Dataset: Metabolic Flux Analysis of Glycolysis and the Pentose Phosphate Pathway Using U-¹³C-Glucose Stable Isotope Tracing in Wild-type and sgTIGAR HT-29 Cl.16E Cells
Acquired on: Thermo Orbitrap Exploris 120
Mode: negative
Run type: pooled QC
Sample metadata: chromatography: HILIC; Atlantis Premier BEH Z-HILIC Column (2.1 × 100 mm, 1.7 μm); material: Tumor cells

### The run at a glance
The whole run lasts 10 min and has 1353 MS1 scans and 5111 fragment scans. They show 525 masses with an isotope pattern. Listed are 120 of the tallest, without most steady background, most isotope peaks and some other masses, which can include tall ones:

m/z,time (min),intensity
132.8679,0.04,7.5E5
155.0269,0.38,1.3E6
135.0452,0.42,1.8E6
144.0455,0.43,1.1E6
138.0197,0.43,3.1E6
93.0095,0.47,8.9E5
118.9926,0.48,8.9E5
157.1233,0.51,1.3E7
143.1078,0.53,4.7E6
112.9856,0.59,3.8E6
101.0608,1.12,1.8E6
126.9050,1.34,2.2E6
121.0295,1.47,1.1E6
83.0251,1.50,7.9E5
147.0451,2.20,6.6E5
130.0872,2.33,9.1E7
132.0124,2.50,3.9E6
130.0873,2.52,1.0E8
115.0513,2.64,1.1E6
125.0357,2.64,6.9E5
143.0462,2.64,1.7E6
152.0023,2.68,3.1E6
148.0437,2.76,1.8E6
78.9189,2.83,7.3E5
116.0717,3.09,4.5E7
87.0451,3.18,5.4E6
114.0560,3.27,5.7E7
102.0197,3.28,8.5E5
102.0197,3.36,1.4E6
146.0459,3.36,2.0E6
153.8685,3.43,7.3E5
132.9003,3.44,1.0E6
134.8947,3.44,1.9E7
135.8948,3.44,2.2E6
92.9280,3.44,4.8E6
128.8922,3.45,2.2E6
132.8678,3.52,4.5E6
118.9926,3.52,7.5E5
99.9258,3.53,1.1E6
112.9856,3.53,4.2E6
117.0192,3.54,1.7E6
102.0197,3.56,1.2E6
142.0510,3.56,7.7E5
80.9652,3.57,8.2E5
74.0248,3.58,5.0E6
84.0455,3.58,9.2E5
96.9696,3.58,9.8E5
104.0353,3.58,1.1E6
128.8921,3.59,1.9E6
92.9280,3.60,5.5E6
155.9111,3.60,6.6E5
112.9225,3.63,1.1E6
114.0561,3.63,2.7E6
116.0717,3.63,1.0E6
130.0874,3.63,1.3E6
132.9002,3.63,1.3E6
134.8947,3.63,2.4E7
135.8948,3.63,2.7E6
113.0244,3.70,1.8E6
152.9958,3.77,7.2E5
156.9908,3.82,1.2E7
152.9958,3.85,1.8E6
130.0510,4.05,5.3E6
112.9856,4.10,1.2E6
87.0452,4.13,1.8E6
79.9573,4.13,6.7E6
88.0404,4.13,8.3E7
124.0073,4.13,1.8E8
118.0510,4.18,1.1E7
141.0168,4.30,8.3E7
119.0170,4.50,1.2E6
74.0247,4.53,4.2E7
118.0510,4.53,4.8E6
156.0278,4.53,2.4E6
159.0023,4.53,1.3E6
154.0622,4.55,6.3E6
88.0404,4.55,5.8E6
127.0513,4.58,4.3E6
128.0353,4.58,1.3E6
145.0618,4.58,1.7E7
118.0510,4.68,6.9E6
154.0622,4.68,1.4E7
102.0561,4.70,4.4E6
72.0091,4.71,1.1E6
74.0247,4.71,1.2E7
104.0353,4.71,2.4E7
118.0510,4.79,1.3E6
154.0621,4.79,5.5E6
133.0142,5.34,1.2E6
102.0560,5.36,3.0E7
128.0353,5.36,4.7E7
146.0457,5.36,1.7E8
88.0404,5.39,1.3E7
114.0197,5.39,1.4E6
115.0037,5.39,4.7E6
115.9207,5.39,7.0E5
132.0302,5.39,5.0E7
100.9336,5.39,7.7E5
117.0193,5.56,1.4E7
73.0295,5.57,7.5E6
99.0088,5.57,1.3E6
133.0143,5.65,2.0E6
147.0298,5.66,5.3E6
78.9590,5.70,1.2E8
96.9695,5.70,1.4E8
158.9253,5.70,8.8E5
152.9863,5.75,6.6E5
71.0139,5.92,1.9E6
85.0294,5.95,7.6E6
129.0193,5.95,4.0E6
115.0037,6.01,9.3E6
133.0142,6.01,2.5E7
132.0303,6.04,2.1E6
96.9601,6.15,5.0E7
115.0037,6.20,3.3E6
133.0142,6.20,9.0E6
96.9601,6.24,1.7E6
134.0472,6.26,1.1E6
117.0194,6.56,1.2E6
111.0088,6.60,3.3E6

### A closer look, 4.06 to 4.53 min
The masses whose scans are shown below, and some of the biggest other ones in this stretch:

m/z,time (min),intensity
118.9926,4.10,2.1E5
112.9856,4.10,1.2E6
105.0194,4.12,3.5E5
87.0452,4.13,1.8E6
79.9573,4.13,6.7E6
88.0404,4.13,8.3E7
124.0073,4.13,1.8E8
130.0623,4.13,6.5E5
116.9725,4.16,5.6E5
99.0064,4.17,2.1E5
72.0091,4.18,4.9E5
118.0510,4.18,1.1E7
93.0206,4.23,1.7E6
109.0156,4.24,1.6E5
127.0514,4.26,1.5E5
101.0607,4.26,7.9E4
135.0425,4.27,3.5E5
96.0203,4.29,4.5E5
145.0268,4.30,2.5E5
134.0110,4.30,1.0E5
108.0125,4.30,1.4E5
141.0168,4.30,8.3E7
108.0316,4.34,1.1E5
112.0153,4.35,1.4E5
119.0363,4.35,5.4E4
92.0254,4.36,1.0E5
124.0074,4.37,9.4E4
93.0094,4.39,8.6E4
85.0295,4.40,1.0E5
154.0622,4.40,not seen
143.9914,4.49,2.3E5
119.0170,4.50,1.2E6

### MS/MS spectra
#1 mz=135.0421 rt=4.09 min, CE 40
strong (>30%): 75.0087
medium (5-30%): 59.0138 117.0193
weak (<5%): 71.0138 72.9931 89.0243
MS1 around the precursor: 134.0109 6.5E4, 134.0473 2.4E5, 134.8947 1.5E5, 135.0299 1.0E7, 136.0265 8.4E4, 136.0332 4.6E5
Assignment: Ion formula probably C4H3N6-. This scan alone may not settle the call. Some main peaks are unassigned, so the spectrum may be mixed. The spectrum may be mixed.

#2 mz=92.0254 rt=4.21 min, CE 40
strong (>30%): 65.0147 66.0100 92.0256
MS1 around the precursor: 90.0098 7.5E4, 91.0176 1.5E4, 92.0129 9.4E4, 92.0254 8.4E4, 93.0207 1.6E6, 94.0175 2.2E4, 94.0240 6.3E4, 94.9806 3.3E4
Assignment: C4H2N3-; most likely C4H3N3 as [M-H]-. No structure assigned. The spectrum may be mixed.
Peak assignments:
  92.0256: C4H2N3- (precursor)
  65.0147: C3HN2- (HCN lost)

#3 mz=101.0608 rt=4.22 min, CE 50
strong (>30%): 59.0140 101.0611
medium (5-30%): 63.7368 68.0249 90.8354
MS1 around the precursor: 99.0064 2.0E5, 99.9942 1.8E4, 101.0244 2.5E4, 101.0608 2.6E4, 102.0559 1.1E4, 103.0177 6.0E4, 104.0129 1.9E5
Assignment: C5H9O2-; most likely C5H10O2 as [M-H]-. No structure assigned. This scan alone may not settle the call.
Structure candidates for C5H10O2 [M-H]-, most likely first:
  2-methylcyclobutane-1,1-diol, CC1CCC1(O)O, p=34%
  Ethyl propionate, CCOC(=O)CC, p=6%
  none of these, p=60%
Peak assignments:
  101.0611: C5H9O2- (precursor)
  59.0140: C2H3O2- (C3H6 lost)

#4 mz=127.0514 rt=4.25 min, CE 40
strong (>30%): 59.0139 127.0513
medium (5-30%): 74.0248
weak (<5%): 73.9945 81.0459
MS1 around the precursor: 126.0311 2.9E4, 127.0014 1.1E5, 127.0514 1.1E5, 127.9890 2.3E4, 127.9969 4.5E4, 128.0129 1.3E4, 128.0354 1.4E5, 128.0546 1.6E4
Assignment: C5H7N2O2-; most likely C5H8N2O2 as [M-H]-. No structure assigned.
Peak assignments:
  127.0513: C5H7N2O2- (precursor)
  81.0459: C4H5N2- (CH2O2 lost)
  74.0248: C2H4NO2- (C3H3N lost)
  59.0139: C2H3O2- (C3H4N2 lost)

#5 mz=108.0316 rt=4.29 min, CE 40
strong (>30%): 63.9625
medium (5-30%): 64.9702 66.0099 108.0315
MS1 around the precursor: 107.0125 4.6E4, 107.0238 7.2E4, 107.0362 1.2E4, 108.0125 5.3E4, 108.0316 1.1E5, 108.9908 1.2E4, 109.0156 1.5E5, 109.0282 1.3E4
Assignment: Ion formula probably C3H2N5-. May be an in-source fragment. Some main peaks are unassigned, so the spectrum may be mixed.

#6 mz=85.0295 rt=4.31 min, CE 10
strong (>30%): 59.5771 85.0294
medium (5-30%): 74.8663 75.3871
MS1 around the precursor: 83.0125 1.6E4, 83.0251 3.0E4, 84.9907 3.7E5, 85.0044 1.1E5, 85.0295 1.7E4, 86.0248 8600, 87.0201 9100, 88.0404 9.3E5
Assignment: The ion is C4H5O2-. This scan alone may not settle the call. The spectrum may be mixed.

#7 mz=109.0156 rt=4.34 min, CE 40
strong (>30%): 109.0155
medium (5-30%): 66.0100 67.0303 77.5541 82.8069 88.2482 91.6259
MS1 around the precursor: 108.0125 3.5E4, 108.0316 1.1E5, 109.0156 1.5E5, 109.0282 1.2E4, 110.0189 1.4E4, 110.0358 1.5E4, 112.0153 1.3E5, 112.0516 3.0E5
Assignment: C3HN4O-; most likely C3H2N4O as [M-H]-. No structure assigned.

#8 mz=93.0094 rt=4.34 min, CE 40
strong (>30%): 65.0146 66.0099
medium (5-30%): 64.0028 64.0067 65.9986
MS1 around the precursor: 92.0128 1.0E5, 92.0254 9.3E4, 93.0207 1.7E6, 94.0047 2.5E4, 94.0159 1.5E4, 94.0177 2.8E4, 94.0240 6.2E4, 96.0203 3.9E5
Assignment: C4HN2O-; most likely C4H2N2O as [M-H]-. No structure assigned.
Structure candidates for C4H2N2O [M-H]-, most likely first:
  2-(hydroxymethylidene)propanedinitrile, N#CC(C#N)=CO, p=29%
  none of these, p=71%
Peak assignments:
  65.9986: C3NO- (HCN lost)
  65.0146: C3HN2- (CO lost)
  64.0067: C3N2-•

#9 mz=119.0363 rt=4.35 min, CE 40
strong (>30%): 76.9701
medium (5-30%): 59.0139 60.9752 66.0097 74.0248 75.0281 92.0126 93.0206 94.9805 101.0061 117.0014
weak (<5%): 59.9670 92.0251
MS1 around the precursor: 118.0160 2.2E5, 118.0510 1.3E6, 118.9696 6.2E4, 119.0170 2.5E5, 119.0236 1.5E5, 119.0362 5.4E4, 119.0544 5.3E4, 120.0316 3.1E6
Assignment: Small ions: 59.0139 C2H3O2-. The spectrum may be mixed.

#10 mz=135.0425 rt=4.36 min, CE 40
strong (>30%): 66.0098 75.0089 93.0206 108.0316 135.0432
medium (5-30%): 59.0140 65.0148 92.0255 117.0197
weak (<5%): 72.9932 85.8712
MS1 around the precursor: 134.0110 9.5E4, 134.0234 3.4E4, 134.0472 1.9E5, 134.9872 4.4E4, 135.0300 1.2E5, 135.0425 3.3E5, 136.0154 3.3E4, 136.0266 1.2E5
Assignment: C4H3N6-; most likely C4H4N6 as [M-H]-. No structure assigned.

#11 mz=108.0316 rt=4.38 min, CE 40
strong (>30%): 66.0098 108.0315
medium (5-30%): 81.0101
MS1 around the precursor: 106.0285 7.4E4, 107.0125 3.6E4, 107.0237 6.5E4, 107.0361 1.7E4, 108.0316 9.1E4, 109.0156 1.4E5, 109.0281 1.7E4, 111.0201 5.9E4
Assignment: The ion is C3H2N5-. May be an in-source fragment.

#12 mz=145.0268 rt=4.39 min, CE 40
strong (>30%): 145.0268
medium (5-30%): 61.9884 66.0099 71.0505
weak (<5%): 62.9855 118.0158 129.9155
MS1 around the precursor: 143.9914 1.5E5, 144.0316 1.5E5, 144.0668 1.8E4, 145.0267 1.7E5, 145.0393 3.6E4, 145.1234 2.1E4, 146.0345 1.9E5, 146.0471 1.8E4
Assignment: The ion is C5HN6-.

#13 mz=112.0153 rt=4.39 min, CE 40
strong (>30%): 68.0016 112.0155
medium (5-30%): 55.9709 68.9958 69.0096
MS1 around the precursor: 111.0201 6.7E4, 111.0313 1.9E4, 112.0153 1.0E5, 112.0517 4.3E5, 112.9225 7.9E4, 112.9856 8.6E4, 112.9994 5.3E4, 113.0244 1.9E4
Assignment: C3H2N3O2-; most likely C3H3N3O2 as [M-H]-. No structure assigned.
Peak assignments:
  112.0155: C3H2N3O2- (precursor)
  69.0096: C2HN2O- (HNCO lost)
  68.0016: C2N2O-•

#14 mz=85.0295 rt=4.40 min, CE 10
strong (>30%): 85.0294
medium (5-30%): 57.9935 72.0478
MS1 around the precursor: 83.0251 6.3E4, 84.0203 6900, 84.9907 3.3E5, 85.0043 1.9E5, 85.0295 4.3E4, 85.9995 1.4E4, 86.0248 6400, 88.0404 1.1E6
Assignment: The ion is C4H5O2-. This scan alone may not settle the call. The spectrum may be mixed.

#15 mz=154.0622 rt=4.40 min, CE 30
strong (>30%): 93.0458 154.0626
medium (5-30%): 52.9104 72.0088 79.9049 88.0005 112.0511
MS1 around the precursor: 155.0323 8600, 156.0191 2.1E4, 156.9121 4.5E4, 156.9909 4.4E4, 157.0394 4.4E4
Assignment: The ion is C6H8N3O2-. Likely class: Carboxylic acids and derivatives.
Peak assignments:
  154.0626: C6H8N3O2- (precursor)
  112.0511: C4H6N3O- (C2H2O lost)
  93.0458: C5H5N2- (CH3NO2 lost)
  72.0088: C2H2NO2- (C4H6N2 lost)

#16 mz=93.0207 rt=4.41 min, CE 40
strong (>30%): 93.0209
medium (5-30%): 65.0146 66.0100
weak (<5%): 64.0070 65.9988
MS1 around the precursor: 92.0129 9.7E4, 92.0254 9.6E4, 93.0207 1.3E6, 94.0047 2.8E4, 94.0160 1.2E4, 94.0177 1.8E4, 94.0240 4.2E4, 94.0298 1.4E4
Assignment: C3HN4-; most likely C3H2N4 as [M-H]-. No structure assigned.

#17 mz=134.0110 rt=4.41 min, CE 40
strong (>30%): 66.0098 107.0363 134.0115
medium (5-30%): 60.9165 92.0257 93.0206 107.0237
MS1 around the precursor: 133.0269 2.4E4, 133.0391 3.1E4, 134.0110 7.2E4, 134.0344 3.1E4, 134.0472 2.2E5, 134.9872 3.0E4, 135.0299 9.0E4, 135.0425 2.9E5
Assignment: No annotation. The spectrum may be mixed.

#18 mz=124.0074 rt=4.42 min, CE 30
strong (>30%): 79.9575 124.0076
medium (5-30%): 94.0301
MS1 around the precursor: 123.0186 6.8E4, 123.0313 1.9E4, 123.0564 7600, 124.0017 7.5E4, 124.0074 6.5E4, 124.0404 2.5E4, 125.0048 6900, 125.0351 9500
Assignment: C2H7NO3S, seen as [M-H]-; assigned to Taurine, NCCS(=O)(=O)O. Likely class: Organic sulfonic acids and derivatives.
Structure candidates for C2H7NO3S [M-H]-, most likely first:
  Taurine, NCCS(=O)(=O)O, p=93%
  dimethylsulfamic acid, CN(C)S(=O)(=O)O, p=4%
  none of these, p=3%

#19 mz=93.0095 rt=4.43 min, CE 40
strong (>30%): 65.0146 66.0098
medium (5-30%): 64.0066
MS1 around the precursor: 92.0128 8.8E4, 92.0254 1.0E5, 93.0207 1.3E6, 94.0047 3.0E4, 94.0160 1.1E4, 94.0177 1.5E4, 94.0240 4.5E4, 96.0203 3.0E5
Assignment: C4HN2O-; most likely C4H2N2O as [M-H]-. No structure assigned.
Structure candidates for C4H2N2O [M-H]-, most likely first:
  2-(hydroxymethylidene)propanedinitrile, N#CC(C#N)=CO, p=29%
  none of these, p=71%
Peak assignments:
  65.0146: C3HN2- (CO lost)
  64.0066: C3N2-•

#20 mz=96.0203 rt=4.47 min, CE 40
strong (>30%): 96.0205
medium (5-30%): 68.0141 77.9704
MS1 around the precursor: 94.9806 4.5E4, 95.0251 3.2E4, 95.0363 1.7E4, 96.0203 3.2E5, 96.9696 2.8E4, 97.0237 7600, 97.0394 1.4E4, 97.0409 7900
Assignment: Ion formula probably C3H2N3O-.

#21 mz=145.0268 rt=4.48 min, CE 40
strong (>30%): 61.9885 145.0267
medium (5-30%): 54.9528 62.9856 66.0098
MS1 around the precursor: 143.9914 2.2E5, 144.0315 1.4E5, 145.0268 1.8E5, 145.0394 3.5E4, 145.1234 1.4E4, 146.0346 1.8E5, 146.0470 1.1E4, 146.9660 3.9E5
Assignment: Ion formula probably C5HN6-. This scan alone may not settle the call.

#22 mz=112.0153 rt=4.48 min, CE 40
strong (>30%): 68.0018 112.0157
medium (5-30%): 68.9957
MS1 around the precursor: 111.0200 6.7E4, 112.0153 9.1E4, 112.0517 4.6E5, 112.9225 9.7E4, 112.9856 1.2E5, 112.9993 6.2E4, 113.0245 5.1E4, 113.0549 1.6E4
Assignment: C3H2N3O2-; most likely C3H3N3O2 as [M-H]-. No structure assigned. The spectrum may be mixed.
Peak assignments:
  112.0157: C3H2N3O2- (precursor)
  68.0018: C2N2O-•

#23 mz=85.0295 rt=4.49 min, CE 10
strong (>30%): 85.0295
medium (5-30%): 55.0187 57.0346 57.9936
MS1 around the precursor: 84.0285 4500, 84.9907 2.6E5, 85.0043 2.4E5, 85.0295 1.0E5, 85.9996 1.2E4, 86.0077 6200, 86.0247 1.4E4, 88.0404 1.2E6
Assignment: C4H5O2-; most likely C4H6O2 as [M-H]-. No structure assigned.
Structure candidates for C4H6O2 [M-H]-, most likely first:
  Methacrylic acid, C=C(C)C(=O)O, p=16%
  Crotonic acid, CC=CC(=O)O, p=14%
  none of these, p=70%
Peak assignments:
  85.0295: C4H5O2- (precursor)
  57.0346: C3H5O- (CO lost)
  55.0187: C3H3O- (CH2O lost)

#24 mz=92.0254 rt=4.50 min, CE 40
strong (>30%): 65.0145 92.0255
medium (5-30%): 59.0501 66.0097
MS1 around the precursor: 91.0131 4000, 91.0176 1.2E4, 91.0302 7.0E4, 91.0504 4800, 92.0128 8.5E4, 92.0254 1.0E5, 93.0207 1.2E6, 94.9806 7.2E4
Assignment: C4H2N3-; most likely C4H3N3 as [M-H]-. No structure assigned.
Peak assignments:
  92.0255: C4H2N3- (precursor)
  65.0145: C3HN2- (HCN lost)

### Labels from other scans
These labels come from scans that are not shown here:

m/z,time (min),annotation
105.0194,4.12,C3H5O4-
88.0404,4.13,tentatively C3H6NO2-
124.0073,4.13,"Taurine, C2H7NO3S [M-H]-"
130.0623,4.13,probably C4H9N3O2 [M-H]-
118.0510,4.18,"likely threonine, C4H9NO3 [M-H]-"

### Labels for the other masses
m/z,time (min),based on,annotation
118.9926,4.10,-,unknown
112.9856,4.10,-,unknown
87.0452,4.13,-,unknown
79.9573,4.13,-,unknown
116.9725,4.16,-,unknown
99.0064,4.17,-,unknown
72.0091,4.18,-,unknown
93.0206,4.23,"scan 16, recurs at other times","probably C3H2N4 [M-H]- (perhaps background, or a peak's tail)"
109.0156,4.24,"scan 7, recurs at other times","probably C3H2N4O [M-H]- (perhaps background, or a peak's tail)"
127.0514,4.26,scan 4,probably C5H8N2O2 [M-H]-
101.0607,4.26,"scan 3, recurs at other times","probably C5H10O2 [M-H]- (perhaps background, or a peak's tail)"
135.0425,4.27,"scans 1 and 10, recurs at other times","probably C4H4N6 [M-H]- (perhaps background, or a peak's tail)"
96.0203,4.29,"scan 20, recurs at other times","tentatively C3H2N3O- (perhaps background, or a peak's tail)"
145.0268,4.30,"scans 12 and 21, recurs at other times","probably C5HN6- (perhaps background, or a peak's tail)"
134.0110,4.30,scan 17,unknown
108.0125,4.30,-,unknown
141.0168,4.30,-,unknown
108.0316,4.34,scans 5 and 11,tentatively C3H2N5- (the spectrum may be mixed)
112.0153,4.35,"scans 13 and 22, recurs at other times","probably C3H3N3O2 [M-H]- (perhaps background, or a peak's tail)"
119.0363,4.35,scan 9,unknown
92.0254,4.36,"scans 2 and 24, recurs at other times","probably C4H3N3 [M-H]- (the spectrum may be mixed) (perhaps background, or a peak's tail)"
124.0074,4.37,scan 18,"Taurine, C2H7NO3S [M-H]-"
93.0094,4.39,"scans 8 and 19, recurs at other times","probably C4H2N2O [M-H]- (perhaps background, or a peak's tail)"
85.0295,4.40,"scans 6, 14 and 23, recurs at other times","probably C4H6O2 [M-H]- (perhaps background, or a peak's tail)"
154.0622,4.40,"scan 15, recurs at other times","C6H8N3O2- (not in the survey scan, so doubtful) (perhaps background, or a peak's tail)"
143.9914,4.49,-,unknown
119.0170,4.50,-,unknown